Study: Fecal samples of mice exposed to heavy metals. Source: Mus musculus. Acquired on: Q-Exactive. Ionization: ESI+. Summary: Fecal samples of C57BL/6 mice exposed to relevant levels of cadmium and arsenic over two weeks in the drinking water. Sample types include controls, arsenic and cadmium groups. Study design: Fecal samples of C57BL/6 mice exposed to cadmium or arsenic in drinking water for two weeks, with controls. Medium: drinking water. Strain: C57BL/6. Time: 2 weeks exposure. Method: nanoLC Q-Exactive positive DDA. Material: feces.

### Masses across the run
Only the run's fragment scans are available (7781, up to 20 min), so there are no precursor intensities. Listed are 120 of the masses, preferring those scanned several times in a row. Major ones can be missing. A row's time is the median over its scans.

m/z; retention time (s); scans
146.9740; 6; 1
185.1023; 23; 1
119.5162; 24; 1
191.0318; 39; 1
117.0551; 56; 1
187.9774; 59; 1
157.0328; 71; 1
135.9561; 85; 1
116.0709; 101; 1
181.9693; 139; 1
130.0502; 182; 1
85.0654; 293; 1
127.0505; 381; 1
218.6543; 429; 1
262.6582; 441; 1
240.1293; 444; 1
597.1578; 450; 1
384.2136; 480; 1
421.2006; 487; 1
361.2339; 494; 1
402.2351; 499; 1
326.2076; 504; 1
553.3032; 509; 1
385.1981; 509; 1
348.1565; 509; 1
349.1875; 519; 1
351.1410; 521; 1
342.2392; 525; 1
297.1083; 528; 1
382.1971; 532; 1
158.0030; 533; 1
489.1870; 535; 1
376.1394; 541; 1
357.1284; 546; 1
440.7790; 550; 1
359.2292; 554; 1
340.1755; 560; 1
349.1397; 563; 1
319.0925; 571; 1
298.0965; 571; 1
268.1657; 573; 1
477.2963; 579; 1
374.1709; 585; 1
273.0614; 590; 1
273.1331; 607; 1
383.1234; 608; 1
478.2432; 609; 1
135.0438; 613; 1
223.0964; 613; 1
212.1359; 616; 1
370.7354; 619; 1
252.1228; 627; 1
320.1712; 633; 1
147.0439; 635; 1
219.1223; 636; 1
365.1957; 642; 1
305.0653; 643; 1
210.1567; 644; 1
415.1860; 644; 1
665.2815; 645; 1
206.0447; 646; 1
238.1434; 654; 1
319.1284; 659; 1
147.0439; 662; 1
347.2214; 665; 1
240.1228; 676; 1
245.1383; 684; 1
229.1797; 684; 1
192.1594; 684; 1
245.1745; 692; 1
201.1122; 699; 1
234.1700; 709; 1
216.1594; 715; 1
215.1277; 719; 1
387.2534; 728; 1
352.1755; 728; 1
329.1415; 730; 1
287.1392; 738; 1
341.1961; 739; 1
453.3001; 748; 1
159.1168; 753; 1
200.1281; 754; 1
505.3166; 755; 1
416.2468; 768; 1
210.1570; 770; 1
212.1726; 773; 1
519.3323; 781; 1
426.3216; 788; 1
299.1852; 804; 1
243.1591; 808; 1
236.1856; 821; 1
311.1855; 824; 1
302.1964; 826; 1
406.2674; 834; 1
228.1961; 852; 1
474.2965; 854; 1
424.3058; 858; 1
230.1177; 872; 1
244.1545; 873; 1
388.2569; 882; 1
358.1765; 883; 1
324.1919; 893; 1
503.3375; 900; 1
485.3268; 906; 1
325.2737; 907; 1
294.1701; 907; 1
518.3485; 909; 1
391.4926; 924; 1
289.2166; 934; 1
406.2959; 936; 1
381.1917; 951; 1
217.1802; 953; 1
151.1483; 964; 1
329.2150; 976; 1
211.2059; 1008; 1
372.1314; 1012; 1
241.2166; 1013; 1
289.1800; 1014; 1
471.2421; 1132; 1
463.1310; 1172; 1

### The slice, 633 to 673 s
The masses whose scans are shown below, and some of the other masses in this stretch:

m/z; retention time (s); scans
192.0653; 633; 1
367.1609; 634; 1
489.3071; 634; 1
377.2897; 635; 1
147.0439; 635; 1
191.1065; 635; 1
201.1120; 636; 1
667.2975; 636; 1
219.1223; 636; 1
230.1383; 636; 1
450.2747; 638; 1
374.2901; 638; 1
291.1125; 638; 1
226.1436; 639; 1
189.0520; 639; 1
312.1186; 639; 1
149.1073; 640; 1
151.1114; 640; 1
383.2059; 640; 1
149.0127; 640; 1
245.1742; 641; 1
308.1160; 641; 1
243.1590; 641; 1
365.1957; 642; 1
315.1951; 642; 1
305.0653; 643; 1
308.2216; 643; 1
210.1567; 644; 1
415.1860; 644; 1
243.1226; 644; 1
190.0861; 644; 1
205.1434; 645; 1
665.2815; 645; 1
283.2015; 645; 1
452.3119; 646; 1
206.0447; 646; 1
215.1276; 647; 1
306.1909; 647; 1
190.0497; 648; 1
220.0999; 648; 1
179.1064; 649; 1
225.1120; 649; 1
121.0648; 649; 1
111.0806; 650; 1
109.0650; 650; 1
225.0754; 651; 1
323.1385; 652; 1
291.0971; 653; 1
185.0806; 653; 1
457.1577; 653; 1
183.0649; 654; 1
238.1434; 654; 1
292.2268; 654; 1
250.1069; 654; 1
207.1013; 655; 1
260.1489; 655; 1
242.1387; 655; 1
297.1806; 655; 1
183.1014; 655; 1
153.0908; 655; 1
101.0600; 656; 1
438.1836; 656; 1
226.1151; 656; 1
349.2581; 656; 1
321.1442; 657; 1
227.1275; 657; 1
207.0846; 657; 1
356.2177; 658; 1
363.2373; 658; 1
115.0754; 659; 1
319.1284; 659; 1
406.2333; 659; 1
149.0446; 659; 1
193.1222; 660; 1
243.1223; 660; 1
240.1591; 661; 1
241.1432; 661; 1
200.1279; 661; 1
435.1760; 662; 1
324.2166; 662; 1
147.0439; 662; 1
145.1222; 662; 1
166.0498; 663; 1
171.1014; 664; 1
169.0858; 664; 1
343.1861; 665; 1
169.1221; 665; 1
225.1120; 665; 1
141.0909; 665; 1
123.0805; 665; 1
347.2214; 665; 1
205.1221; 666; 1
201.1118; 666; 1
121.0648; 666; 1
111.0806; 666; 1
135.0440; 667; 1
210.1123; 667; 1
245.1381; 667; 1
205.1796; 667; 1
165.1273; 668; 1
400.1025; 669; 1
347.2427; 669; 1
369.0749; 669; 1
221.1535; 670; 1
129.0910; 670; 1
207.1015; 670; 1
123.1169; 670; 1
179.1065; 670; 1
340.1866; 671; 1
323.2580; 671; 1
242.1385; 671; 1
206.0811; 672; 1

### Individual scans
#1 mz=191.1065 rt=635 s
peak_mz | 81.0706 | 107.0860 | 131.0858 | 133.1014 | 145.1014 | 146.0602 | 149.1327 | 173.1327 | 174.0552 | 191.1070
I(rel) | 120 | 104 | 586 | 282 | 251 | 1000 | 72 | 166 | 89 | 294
The ion is C12H15O2+.
Annotated peaks: 81.0706: C6H9+; 107.0860: C8H11+ (C4H4O2 lost); 131.0858: C10H11+ (C2H4O2 lost); 133.1014: C10H13+ (C2H2O2 lost); 145.1014: C11H13+ (CH2O2 lost); 191.1070: C12H15O2+ (precursor)

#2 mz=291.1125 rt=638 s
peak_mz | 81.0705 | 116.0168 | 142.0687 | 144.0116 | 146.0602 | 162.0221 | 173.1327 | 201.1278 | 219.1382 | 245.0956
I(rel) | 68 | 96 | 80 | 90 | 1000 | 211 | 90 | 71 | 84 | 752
Possibly a dimer of the ion at 146.0602. Fragments with one fitting formula: 81.0705 C6H9+. Candidate ion formulas, none certain: C10H19N4O4S+, score 0.26. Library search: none.

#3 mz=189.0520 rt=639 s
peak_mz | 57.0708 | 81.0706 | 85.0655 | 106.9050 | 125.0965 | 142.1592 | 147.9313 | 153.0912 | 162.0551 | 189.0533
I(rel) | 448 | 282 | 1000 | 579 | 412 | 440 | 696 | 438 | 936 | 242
The ion is C9H10NaO3+. Another ion of the same compound would help confirm this. Some main peaks are unassigned, so the spectrum may be mixed.

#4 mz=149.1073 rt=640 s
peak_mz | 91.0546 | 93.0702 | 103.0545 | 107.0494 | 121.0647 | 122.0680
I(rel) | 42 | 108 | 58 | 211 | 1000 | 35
Best ion formula, uncertain: C9H13N2+. Some main peaks are unassigned, so the spectrum may be mixed.

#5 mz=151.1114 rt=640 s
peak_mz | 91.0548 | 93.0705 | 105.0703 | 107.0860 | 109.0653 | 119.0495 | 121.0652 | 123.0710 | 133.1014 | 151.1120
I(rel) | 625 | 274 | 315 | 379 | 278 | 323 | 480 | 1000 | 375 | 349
The ion is C10H15O+.
Ranked candidates: 0.17 Carvone, C=C(C)C1CC=C(C)C(=O)C1 as [M+H]+; 0.04 Jasmine lactone, CCC=CCC1CCCC(=O)O1 as [M+H-H2O]+; 0.04 Perillaldehyde, C=C(C)C1CC=C(C=O)CC1 as [M+H]+; 0.75 not listed
Annotated peaks: 91.0548: C7H7+ (C3H8O lost); 93.0705: C7H9+ (C3H6O lost); 105.0703: C8H9+ (C2H6O lost); 107.0860: C8H11+ (C2H4O lost); 109.0653: C7H9O+ (C3H6 lost); 121.0652: C8H9O+ (C2H6 lost); 133.1014: C10H13+ (H2O lost); 151.1120: C10H15O+ (precursor)

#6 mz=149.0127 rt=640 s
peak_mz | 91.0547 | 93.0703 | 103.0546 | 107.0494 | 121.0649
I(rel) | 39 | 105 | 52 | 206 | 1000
No formula scored well. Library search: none.

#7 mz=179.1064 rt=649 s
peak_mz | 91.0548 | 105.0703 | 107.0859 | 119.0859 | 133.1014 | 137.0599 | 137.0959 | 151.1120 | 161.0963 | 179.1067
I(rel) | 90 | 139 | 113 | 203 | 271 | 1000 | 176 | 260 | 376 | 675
The ion is C11H15O2+.
Annotated peaks: 91.0548: C7H7+ (C4H8O2 lost); 105.0703: C8H9+ (C3H6O2 lost); 107.0859: C8H11+ (C3H4O2 lost); 119.0859: C9H11+ (C2H4O2 lost); 133.1014: C10H13+ (CH2O2 lost); 137.0599: C8H9O2+ (C3H6 lost); 137.0959: C9H13O+ (C2H2O lost); 151.1120: C10H15O+ (CO lost); 161.0963: C11H13O+ (H2O lost); 179.1067: C11H15O2+ (precursor)

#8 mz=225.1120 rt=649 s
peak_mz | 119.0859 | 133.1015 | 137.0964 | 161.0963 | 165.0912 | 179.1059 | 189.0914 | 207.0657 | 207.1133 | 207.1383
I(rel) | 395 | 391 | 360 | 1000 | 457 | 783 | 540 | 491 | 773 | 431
Likely formula C12H16O4 ([M+H]+, ion C12H17O4+).
Annotated peaks: 119.0859: C9H11+; 133.1015: C10H13+ (C2H4O4 lost); 137.0964: C9H13O+ (C3H4O3 lost); 161.0963: C11H13O+ (CH2O2 + H2O lost); 165.0912: C10H13O2+ (C2H4O2 lost); 189.0914: C12H13O2+ (2 H2O lost)

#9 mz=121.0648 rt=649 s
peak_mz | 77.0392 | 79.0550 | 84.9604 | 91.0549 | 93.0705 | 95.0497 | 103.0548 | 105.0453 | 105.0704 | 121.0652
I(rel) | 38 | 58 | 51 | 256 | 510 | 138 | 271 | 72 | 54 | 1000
The ion is C8H9O+. Class: Benzene and substituted derivatives.
Annotated peaks: 77.0392: C6H5+ (C2H4O lost); 79.0550: C6H7+ (C2H2O lost); 91.0549: C7H7+ (CH2O lost); 93.0705: C7H9+ (CO lost); 95.0497: C6H7O+ (C2H2 lost); 103.0548: C8H7+ (H2O lost); 121.0652: C8H9O+ (precursor)

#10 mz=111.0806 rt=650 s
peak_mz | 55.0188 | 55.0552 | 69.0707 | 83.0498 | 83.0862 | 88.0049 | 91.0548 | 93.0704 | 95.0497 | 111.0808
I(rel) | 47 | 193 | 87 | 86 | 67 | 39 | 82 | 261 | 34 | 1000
The ion is C7H11O+.
Annotated peaks: 55.0188: C3H3O+ (C4H8 lost); 55.0552: C4H7+ (C3H4O lost); 69.0707: C5H9+ (C2H2O lost); 83.0498: C5H7O+ (C2H4 lost); 83.0862: C6H11+ (CO lost); 93.0704: C7H9+ (H2O lost); 95.0497: C6H7O+ (CH4 lost); 111.0808: C7H11O+ (precursor)

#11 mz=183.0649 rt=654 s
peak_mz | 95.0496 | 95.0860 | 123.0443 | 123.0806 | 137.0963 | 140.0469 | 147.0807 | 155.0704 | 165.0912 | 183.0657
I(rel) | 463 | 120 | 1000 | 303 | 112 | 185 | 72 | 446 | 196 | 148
[M+H]+ of C9H10O4; a weak lead is Syringaldehyde, COc1cc(C=O)cc(OC)c1O or something close to it. Class: Phenols.
Ranked candidates for C9H10O4 [M+H]+: 0.12 Syringaldehyde, COc1cc(C=O)cc(OC)c1O; 0.88 not listed
Annotated peaks: 95.0496: C6H7O+ (C3H4O3 lost); 95.0860: C7H11+ (C2O4 lost); 123.0443: C7H7O2+ (C2H4O2 lost); 140.0469: C7H8O3+•; 155.0704: C8H11O3+ (CO lost); 183.0657: C9H11O4+ (precursor)

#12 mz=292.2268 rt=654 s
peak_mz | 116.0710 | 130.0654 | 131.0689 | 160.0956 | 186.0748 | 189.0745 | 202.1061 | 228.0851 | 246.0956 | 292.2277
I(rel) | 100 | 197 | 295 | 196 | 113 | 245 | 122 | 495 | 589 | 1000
The ion is C18H30NO2+. Some main peaks are unassigned, so the spectrum may be mixed.

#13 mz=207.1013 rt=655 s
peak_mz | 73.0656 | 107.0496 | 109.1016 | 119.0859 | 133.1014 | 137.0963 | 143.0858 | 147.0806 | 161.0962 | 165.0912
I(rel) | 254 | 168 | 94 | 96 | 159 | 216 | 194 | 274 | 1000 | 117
The ion is C12H15O3+.
Annotated peaks: 73.0656: C4H9O+; 107.0496: C7H7O+; 109.1016: C8H13+ (C4H2O3 lost); 119.0859: C9H11+ (C3H4O3 lost); 133.1014: C10H13+ (C2H2O3 lost); 137.0963: C9H13O+ (C3H2O2 lost); 143.0858: C11H11+ (CH2O2 + H2O lost); 147.0806: C10H11O+ (C2H4O2 lost); 161.0962: C11H13O+ (CH2O2 lost); 165.0912: C10H13O2+ (C2H2O lost)

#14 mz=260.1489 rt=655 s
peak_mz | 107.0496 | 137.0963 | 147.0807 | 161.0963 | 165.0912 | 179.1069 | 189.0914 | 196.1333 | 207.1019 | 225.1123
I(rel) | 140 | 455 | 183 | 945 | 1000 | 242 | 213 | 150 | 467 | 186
Likely formula C12H18O5 ([M+NH4]+, ion C12H22NO5+).
Annotated peaks: 107.0496: C7H7O+; 137.0963: C9H13O+; 147.0807: C10H11O+; 161.0963: C11H13O+; 165.0912: C10H13O2+; 179.1069: C11H15O2+; 189.0914: C12H13O2+; 196.1333: C11H18NO2+ (CH2O2 + H2O lost); 207.1019: C12H15O3+ (2 H2O + NH3 lost); 225.1123: C12H17O4+ (H2O + NH3 lost)

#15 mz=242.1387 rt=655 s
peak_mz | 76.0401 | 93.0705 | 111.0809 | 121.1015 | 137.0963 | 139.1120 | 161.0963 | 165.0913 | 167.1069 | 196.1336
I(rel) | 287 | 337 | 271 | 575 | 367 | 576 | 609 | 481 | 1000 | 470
The ion is C12H20NO4+. Class: Carboxylic acids and derivatives.
Annotated peaks: 76.0401: C2H6NO2+; 93.0705: C7H9+; 111.0809: C7H11O+; 121.1015: C9H13+; 137.0963: C9H13O+; 139.1120: C9H15O+; 161.0963: C11H13O+; 165.0913: C10H13O2+ (C2H7NO2 lost); 167.1069: C10H15O2+ (C2H5NO2 lost); 196.1336: C11H18NO2+ (CH2O2 lost)

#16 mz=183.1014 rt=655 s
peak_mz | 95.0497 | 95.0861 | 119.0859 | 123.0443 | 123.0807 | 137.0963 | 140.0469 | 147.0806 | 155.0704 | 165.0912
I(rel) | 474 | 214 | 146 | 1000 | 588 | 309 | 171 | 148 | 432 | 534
Likely formula C10H14O3 ([M+H]+, ion C10H15O3+).
Ranked candidates for C10H14O3 [M+H]+: 0.08 Ramulosin, CC1CC2CCCC(O)=C2C(=O)O1; 0.05 Xylariolide F, Cc1oc(=O)ccc1CCC(C)O; 0.87 not listed
Annotated peaks: 95.0497: C6H7O+ (C4H8O2 lost); 95.0861: C7H11+ (C3H4O3 lost); 119.0859: C9H11+ (CH2O2 + H2O lost); 123.0443: C7H7O2+ (C3H8O lost); 123.0807: C8H11O+ (C2H4O2 lost); 137.0963: C9H13O+ (CH2O2 lost); 140.0469: C7H8O3+•; 147.0806: C10H11O+ (2 H2O lost); 155.0704: C8H11O3+ (C2H4 lost); 165.0912: C10H13O2+ (H2O lost)

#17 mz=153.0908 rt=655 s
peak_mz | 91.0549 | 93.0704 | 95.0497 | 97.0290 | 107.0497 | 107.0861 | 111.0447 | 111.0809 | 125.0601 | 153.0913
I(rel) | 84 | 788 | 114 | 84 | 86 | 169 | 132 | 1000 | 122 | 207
The ion is C9H13O2+.
Annotated peaks: 91.0549: C7H7+ (C2H6O2 lost); 93.0704: C7H9+ (C2H4O2 lost); 95.0497: C6H7O+ (C3H6O lost); 97.0290: C5H5O2+ (C4H8 lost); 107.0497: C7H7O+ (C2H6O lost); 107.0861: C8H11+ (CH2O2 lost); 111.0447: C6H7O2+ (C3H6 lost); 111.0809: C7H11O+ (C2H2O lost); 125.0601: C7H9O2+ (C2H4 lost); 153.0913: C9H13O2+ (precursor)

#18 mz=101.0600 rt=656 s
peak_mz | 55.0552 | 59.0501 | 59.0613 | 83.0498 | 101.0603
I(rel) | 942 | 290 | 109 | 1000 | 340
The ion is C5H9O2+. Class: Lactones.
Annotated peaks: 55.0552: C4H7+ (CH2O2 lost); 59.0501: C3H7O+ (C2H2O lost); 83.0498: C5H7O+ (H2O lost); 101.0603: C5H9O2+ (precursor)

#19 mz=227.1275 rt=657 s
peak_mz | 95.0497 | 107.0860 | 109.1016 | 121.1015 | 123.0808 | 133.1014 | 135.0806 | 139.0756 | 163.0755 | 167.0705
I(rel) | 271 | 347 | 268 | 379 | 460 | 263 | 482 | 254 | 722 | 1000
Likely formula C12H18O4 ([M+H]+, ion C12H19O4+).
Annotated peaks: 95.0497: C6H7O+; 107.0860: C8H11+; 109.1016: C8H13+; 121.1015: C9H13+; 123.0808: C8H11O+; 133.1014: C10H13+ (C2H6O4 lost); 135.0806: C9H11O+ (C3H8O3 lost); 139.0756: C8H11O2+ (C4H8O2 lost); 163.0755: C10H11O2+; 167.0705: C9H11O3+ (C3H8O lost)

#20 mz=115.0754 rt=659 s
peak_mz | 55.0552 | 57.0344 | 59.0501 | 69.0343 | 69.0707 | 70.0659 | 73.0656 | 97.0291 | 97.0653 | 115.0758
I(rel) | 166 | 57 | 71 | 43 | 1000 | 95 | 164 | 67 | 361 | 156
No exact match. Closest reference: Mevalolactone, CC1(O)CCOC(=O)C1 ([M+H]+ 131.0703), shifted by -15.9949 (-O). Formula C6H10O2, [M+H]+. Most simply one oxygen fewer (a deoxy form), position undetermined. The scaffold is a hypothesis.
Annotated peaks: 55.0552: C4H7+ (C2H4O2 lost); 59.0501: C3H7O+ (C3H4O lost); 69.0343: C4H5O+ (C2H6O lost); 69.0707: C5H9+ (CH2O2 lost); 73.0656: C4H9O+ (C2H2O lost); 97.0653: C6H9O+ (H2O lost); 115.0758: C6H11O2+ (precursor)

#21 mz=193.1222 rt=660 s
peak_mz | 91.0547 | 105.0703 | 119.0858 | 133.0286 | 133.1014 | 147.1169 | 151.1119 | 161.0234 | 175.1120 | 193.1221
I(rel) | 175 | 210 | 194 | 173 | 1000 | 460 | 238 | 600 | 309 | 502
The ion is C12H17O2+.
Ranked candidates: 0.49 Jasmonic acid, CCC=CCC1C(=O)CCC1CC(=O)O as [M+H-H2O]+; 0.03 C=C(C)C1C=CC2(C)OC(=O)CC2C1 as [M+H]+; 0.48 not listed
Annotated peaks: 91.0547: C7H7+; 105.0703: C8H9+ (C4H8O2 lost); 119.0858: C9H11+ (C3H6O2 lost); 133.1014: C10H13+ (C2H4O2 lost); 147.1169: C11H15+ (CH2O2 lost); 151.1119: C10H15O+ (C2H2O lost); 175.1120: C12H15O+ (H2O lost); 193.1221: C12H17O2+ (precursor)

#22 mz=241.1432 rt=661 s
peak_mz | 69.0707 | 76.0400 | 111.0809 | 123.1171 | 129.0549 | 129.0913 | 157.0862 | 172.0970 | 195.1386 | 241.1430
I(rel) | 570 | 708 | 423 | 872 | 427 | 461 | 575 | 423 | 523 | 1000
Likely formula C13H20O4 ([M+H]+, ion C13H21O4+).
Annotated peaks: 69.0707: C5H9+; 111.0809: C7H11O+; 123.1171: C9H15+; 129.0549: C6H9O3+; 129.0913: C7H13O2+; 157.0862: C8H13O3+ (C5H8O lost); 195.1386: C12H19O2+ (CH2O2 lost); 241.1430: C13H21O4+ (precursor)

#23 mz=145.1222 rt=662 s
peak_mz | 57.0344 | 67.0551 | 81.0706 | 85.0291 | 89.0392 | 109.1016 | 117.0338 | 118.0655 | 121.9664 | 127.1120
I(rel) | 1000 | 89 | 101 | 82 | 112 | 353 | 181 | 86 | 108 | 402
Likely formula C8H16O2 ([M+H]+, ion C8H17O2+).
Ranked candidates for C8H16O2 [M+H]+: 0.11 6-hydroxy-6-methylheptan-3-one, CCC(=O)CCC(C)(C)O; 0.89 not listed
Annotated peaks: 57.0344: C3H5O+ (C5H12O lost); 67.0551: C5H7+; 81.0706: C6H9+; 109.1016: C8H13+ (2 H2O lost); 127.1120: C8H15O+ (H2O lost)

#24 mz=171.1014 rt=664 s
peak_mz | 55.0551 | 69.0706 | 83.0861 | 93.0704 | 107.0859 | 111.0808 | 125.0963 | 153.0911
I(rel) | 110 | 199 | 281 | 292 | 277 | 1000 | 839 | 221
The ion is C9H15O3+.
Annotated peaks: 55.0551: C4H7+; 69.0706: C5H9+; 83.0861: C6H11+ (C3H4O3 lost); 93.0704: C7H9+ (C2H6O3 lost); 107.0859: C8H11+ (CH2O2 + H2O lost); 111.0808: C7H11O+ (C2H4O2 lost); 125.0963: C8H13O+ (CH2O2 lost); 153.0911: C9H13O2+ (H2O lost)

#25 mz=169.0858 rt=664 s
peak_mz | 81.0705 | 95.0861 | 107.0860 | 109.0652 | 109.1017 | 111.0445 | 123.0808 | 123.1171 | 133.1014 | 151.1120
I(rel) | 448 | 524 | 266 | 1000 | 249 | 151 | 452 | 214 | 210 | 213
The ion is C9H13O3+.
Annotated peaks: 81.0705: C6H9+ (C3H4O3 lost); 95.0861: C7H11+ (C2H2O3 lost); 107.0860: C8H11+ (CH2O3 lost); 109.0652: C7H9O+ (C2H4O2 lost); 111.0445: C6H7O2+ (C3H6O lost); 123.0808: C8H11O+ (CH2O2 lost)

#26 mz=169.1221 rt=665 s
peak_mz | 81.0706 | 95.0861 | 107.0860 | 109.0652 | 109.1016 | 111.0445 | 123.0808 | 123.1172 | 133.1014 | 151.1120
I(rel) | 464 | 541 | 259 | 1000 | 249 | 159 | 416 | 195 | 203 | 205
The ion is C10H17O2+. May be an in-source fragment.
Annotated peaks: 81.0706: C6H9+ (C4H8O2 lost); 95.0861: C7H11+ (C3H6O2 lost); 107.0860: C8H11+ (C2H6O2 lost); 109.0652: C7H9O+ (C3H8O lost); 109.1016: C8H13+ (C2H4O2 lost); 111.0445: C6H7O2+ (C4H10 lost); 123.0808: C8H11O+ (C2H6O lost); 123.1172: C9H15+ (CH2O2 lost); 133.1014: C10H13+ (2 H2O lost); 151.1120: C10H15O+ (H2O lost)

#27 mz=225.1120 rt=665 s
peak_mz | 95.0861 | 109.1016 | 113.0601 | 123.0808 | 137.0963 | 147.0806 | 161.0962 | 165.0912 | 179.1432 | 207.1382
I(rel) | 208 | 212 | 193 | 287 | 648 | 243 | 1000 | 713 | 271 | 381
The ion is C12H17O4+.
Annotated peaks: 95.0861: C7H11+; 109.1016: C8H13+; 113.0601: C6H9O2+; 123.0808: C8H11O+; 137.0963: C9H13O+ (C3H4O3 lost); 147.0806: C10H11O+ (C2H6O3 lost); 161.0962: C11H13O+ (CH2O2 + H2O lost); 165.0912: C10H13O2+ (C2H4O2 lost)

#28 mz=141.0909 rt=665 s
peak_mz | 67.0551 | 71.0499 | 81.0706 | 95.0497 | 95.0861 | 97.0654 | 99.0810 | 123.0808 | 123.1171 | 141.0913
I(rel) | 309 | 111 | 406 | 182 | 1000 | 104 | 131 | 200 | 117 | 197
Likely formula C8H12O2 ([M+H]+, ion C8H13O2+).
Annotated peaks: 67.0551: C5H7+ (C3H6O2 lost); 71.0499: C4H7O+ (C4H6O lost); 81.0706: C6H9+ (C2H4O2 lost); 95.0497: C6H7O+ (C2H6O lost); 95.0861: C7H11+ (CH2O2 lost); 97.0654: C6H9O+ (C2H4O lost); 99.0810: C6H11O+ (C2H2O lost); 123.0808: C8H11O+ (H2O lost); 141.0913: C8H13O2+ (precursor)

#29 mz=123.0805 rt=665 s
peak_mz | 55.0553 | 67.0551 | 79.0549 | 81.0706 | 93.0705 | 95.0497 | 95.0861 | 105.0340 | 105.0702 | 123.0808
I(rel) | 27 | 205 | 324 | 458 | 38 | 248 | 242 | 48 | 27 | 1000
The ion is C8H11O+.
Annotated peaks: 55.0553: C4H7+ (C4H4O lost); 67.0551: C5H7+ (C3H4O lost); 79.0549: C6H7+ (C2H4O lost); 81.0706: C6H9+ (C2H2O lost); 93.0705: C7H9+ (CH2O lost); 95.0497: C6H7O+ (C2H4 lost); 95.0861: C7H11+ (CO lost); 105.0702: C8H9+ (H2O lost); 123.0808: C8H11O+ (precursor)

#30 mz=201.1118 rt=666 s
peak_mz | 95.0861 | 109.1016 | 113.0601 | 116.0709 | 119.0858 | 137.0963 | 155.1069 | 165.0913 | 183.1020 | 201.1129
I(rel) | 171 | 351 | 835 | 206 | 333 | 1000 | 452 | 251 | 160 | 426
The ion is C10H17O4+.
Annotated peaks: 95.0861: C7H11+; 109.1016: C8H13+ (C2H4O4 lost); 113.0601: C6H9O2+ (C4H8O2 lost); 119.0858: C9H11+; 137.0963: C9H13O+ (CH2O2 + H2O lost); 155.1069: C9H15O2+ (CH2O2 lost); 165.0913: C10H13O2+ (2 H2O lost); 183.1020: C10H15O3+ (H2O lost); 201.1129: C10H17O4+ (precursor)

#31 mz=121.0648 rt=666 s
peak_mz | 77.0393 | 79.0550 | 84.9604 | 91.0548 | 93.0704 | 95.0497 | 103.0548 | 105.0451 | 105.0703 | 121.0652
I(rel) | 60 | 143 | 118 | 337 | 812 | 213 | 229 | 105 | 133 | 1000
The ion is C8H9O+. Class: Benzene and substituted derivatives.
Annotated peaks: 77.0393: C6H5+ (C2H4O lost); 79.0550: C6H7+ (C2H2O lost); 91.0548: C7H7+ (CH2O lost); 93.0704: C7H9+ (CO lost); 95.0497: C6H7O+ (C2H2 lost); 103.0548: C8H7+ (H2O lost); 121.0652: C8H9O+ (precursor)

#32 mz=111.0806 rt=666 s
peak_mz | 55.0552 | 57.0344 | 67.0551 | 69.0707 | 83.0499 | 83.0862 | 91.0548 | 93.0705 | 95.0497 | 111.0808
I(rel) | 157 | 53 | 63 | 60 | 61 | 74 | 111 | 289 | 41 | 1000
The ion is C7H11O+.
Annotated peaks: 55.0552: C4H7+ (C3H4O lost); 57.0344: C3H5O+ (C4H6 lost); 67.0551: C5H7+ (C2H4O lost); 69.0707: C5H9+ (C2H2O lost); 83.0499: C5H7O+ (C2H4 lost); 83.0862: C6H11+ (CO lost); 93.0705: C7H9+ (H2O lost); 95.0497: C6H7O+ (CH4 lost); 111.0808: C7H11O+ (precursor)

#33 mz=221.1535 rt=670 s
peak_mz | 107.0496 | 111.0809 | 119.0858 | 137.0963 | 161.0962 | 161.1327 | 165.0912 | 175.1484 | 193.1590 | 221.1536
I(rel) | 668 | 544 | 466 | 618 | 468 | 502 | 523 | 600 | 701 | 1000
The ion is C14H21O2+.
Annotated peaks: 107.0496: C7H7O+; 111.0809: C7H11O+; 119.0858: C9H11+; 137.0963: C9H13O+ (C5H8O lost); 161.0962: C11H13O+ (C3H8O lost); 161.1327: C12H17+ (C2H4O2 lost); 165.0912: C10H13O2+ (C4H8 lost); 175.1484: C13H19+ (CH2O2 lost); 193.1590: C13H21O+ (CO lost); 221.1536: C14H21O2+ (precursor)

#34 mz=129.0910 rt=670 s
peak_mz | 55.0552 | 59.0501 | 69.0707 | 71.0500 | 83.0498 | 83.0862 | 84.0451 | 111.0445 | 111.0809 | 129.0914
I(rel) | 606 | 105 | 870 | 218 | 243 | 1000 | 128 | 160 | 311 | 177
Likely formula C7H12O2 ([M+H]+, ion C7H13O2+).
Annotated peaks: 55.0552: C4H7+ (C3H6O2 lost); 59.0501: C3H7O+ (C4H6O lost); 69.0707: C5H9+ (C2H4O2 lost); 71.0500: C4H7O+ (C3H6O lost); 83.0498: C5H7O+ (C2H6O lost); 83.0862: C6H11+ (CH2O2 lost); 111.0809: C7H11O+ (H2O lost); 129.0914: C7H13O2+ (precursor)

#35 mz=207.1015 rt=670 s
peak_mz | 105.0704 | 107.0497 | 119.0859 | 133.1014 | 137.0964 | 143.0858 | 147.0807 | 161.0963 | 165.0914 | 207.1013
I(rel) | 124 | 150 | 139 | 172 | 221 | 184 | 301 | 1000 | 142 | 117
The ion is C12H15O3+.
Annotated peaks: 105.0704: C8H9+; 107.0497: C7H7O+; 119.0859: C9H11+ (C3H4O3 lost); 133.1014: C10H13+ (C2H2O3 lost); 137.0964: C9H13O+ (C3H2O2 lost); 143.0858: C11H11+ (CH2O2 + H2O lost); 147.0807: C10H11O+ (C2H4O2 lost); 161.0963: C11H13O+ (CH2O2 lost); 165.0914: C10H13O2+ (C2H2O lost); 207.1013: C12H15O3+ (precursor)

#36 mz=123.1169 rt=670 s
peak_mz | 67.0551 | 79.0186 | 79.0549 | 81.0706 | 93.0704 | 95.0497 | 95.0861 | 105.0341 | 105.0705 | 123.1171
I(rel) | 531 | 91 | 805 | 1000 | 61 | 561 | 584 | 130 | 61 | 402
The ion is C9H15+. May be an in-source fragment.
Annotated peaks: 67.0551: C5H7+ (C4H8 lost); 79.0549: C6H7+ (C3H8 lost); 81.0706: C6H9+ (C3H6 lost); 93.0704: C7H9+ (C2H6 lost); 95.0861: C7H11+ (C2H4 lost); 123.1171: C9H15+ (precursor)

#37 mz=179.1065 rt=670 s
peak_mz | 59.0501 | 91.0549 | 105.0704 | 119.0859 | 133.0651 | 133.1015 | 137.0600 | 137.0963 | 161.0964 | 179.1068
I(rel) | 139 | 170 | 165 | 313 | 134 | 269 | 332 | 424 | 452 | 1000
The ion is C11H15O2+.
Annotated peaks: 59.0501: C3H7O+; 91.0549: C7H7+ (C4H8O2 lost); 105.0704: C8H9+ (C3H6O2 lost); 119.0859: C9H11+ (C2H4O2 lost); 133.0651: C9H9O+ (C2H6O lost); 133.1015: C10H13+ (CH2O2 lost); 137.0600: C8H9O2+ (C3H6 lost); 137.0963: C9H13O+ (C2H2O lost); 161.0964: C11H13O+ (H2O lost); 179.1068: C11H15O2+ (precursor)

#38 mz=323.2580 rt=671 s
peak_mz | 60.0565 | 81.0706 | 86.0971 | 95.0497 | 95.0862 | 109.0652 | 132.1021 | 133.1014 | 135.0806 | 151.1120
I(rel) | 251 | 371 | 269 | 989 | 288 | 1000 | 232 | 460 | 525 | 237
Fragments with one fitting formula: 133.1014 C10H13+, 95.0862 C7H11+, 95.0497 C6H7O+, 86.0971 C5H12N+, 81.0706 C6H9+. No formula scored well. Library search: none.

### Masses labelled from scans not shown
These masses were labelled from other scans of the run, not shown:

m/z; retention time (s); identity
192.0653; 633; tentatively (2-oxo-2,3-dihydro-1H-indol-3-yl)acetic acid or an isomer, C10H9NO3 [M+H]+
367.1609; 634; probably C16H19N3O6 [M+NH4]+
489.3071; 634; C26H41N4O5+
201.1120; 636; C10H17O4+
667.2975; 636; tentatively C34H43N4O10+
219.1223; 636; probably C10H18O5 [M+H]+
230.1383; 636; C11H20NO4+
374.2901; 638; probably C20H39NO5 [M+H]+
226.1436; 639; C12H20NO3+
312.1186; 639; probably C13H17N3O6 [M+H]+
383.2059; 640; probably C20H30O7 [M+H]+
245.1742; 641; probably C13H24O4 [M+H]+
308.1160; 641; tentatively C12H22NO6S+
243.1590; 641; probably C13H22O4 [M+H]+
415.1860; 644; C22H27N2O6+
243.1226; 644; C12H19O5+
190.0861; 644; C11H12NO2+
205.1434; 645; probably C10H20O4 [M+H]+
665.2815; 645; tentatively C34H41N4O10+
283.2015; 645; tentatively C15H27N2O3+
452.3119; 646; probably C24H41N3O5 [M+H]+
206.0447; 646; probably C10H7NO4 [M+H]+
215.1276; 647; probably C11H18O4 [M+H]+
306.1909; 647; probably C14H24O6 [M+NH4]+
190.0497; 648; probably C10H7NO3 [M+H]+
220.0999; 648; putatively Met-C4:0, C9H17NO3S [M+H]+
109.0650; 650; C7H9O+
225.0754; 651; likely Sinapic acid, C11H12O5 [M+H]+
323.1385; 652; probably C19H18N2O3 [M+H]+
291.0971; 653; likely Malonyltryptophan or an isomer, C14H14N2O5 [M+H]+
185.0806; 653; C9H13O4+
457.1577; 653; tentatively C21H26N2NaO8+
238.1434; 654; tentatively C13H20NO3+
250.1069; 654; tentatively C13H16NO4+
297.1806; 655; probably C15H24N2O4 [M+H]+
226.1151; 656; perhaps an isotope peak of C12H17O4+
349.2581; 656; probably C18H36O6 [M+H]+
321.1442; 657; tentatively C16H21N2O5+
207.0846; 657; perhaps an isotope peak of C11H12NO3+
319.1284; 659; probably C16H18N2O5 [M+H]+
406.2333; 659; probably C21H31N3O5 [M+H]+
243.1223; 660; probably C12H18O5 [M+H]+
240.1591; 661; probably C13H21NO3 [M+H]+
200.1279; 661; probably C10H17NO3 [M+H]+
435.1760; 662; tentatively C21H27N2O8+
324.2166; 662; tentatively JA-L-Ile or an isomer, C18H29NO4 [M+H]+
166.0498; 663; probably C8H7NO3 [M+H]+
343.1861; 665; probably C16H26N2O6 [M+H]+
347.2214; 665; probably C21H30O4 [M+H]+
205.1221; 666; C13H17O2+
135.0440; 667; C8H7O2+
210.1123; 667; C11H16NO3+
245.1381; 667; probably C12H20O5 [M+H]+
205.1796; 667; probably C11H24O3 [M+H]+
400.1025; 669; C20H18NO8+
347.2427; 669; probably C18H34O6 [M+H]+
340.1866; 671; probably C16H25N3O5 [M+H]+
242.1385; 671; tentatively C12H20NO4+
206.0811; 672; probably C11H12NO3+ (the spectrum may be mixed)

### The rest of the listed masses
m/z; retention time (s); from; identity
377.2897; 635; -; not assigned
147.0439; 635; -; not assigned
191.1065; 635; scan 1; C12H15O2+
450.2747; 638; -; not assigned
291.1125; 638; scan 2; not assigned
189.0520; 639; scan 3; probably C9H10NaO3+ (the spectrum may be mixed)
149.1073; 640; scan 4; tentatively C9H13N2+ (the spectrum may be mixed)
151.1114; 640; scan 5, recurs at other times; C10H15O+ (perhaps background, or a peak's tail)
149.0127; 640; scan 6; not assigned
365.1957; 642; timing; probably [M+H-H2O]+ of the molecule that gives 383.2059 (C20H30O7)
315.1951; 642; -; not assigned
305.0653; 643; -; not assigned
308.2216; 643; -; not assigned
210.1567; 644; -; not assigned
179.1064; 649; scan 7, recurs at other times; C11H15O2+ (perhaps background, or a peak's tail)
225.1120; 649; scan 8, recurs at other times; probably C12H16O4 [M+H]+ (perhaps background, or a peak's tail)
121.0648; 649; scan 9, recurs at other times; C8H9O+ (perhaps background, or a peak's tail)
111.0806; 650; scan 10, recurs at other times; C7H11O+ (perhaps background, or a peak's tail)
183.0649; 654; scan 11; tentatively Syringaldehyde or an isomer, C9H10O4 [M+H]+
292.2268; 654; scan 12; probably C18H30NO2+ (the spectrum may be mixed)
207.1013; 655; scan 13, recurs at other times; C12H15O3+ (perhaps background, or a peak's tail)
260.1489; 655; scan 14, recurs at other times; probably C12H18O5 [M+NH4]+ (perhaps background, or a peak's tail)
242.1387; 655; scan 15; C12H20NO4+
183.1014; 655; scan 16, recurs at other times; probably C10H14O3 [M+H]+ (perhaps background, or a peak's tail)
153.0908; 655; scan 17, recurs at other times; C9H13O2+ (perhaps background, or a peak's tail)
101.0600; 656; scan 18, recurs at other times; C5H9O2+ (perhaps background, or a peak's tail)
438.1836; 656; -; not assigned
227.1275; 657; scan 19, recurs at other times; probably C12H18O4 [M+H]+ (perhaps background, or a peak's tail)
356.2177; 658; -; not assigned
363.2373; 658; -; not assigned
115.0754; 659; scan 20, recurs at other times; probably C6H10O2 [M+H]+ (perhaps background, or a peak's tail)
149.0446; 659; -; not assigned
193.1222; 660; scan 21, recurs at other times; C12H17O2+ (perhaps background, or a peak's tail)
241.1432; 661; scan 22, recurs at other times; probably C13H20O4 [M+H]+ (perhaps background, or a peak's tail)
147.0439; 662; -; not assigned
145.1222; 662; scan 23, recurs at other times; probably C8H16O2 [M+H]+ (perhaps background, or a peak's tail)
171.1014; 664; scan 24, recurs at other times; C9H15O3+ (perhaps background, or a peak's tail)
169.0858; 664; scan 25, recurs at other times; C9H13O3+ (perhaps background, or a peak's tail)
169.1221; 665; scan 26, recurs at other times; C10H17O2+ (perhaps background, or a peak's tail)
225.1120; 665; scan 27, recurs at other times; C12H17O4+ (perhaps background, or a peak's tail)
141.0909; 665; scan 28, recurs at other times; probably C8H12O2 [M+H]+ (perhaps background, or a peak's tail)
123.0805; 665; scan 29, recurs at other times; C8H11O+ (perhaps background, or a peak's tail)
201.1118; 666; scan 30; C10H17O4+
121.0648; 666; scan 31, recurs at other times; C8H9O+ (perhaps background, or a peak's tail)
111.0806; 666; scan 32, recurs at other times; C7H11O+ (perhaps background, or a peak's tail)
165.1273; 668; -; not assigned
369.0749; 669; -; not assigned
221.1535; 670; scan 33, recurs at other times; C14H21O2+ (perhaps background, or a peak's tail)
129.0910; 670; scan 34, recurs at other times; probably C7H12O2 [M+H]+ (perhaps background, or a peak's tail)
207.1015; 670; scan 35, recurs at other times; C12H15O3+ (perhaps background, or a peak's tail)
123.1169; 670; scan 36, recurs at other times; C9H15+ (perhaps background, or a peak's tail)
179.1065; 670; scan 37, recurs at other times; C11H15O2+ (perhaps background, or a peak's tail)
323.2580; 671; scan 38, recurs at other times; not assigned (perhaps background, or a peak's tail)

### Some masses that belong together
- At 640 s, 2 masses probably come from one molecule, C20H30O7: 383.2059 [M+H]+ and 365.1957 [M+H-H2O]+.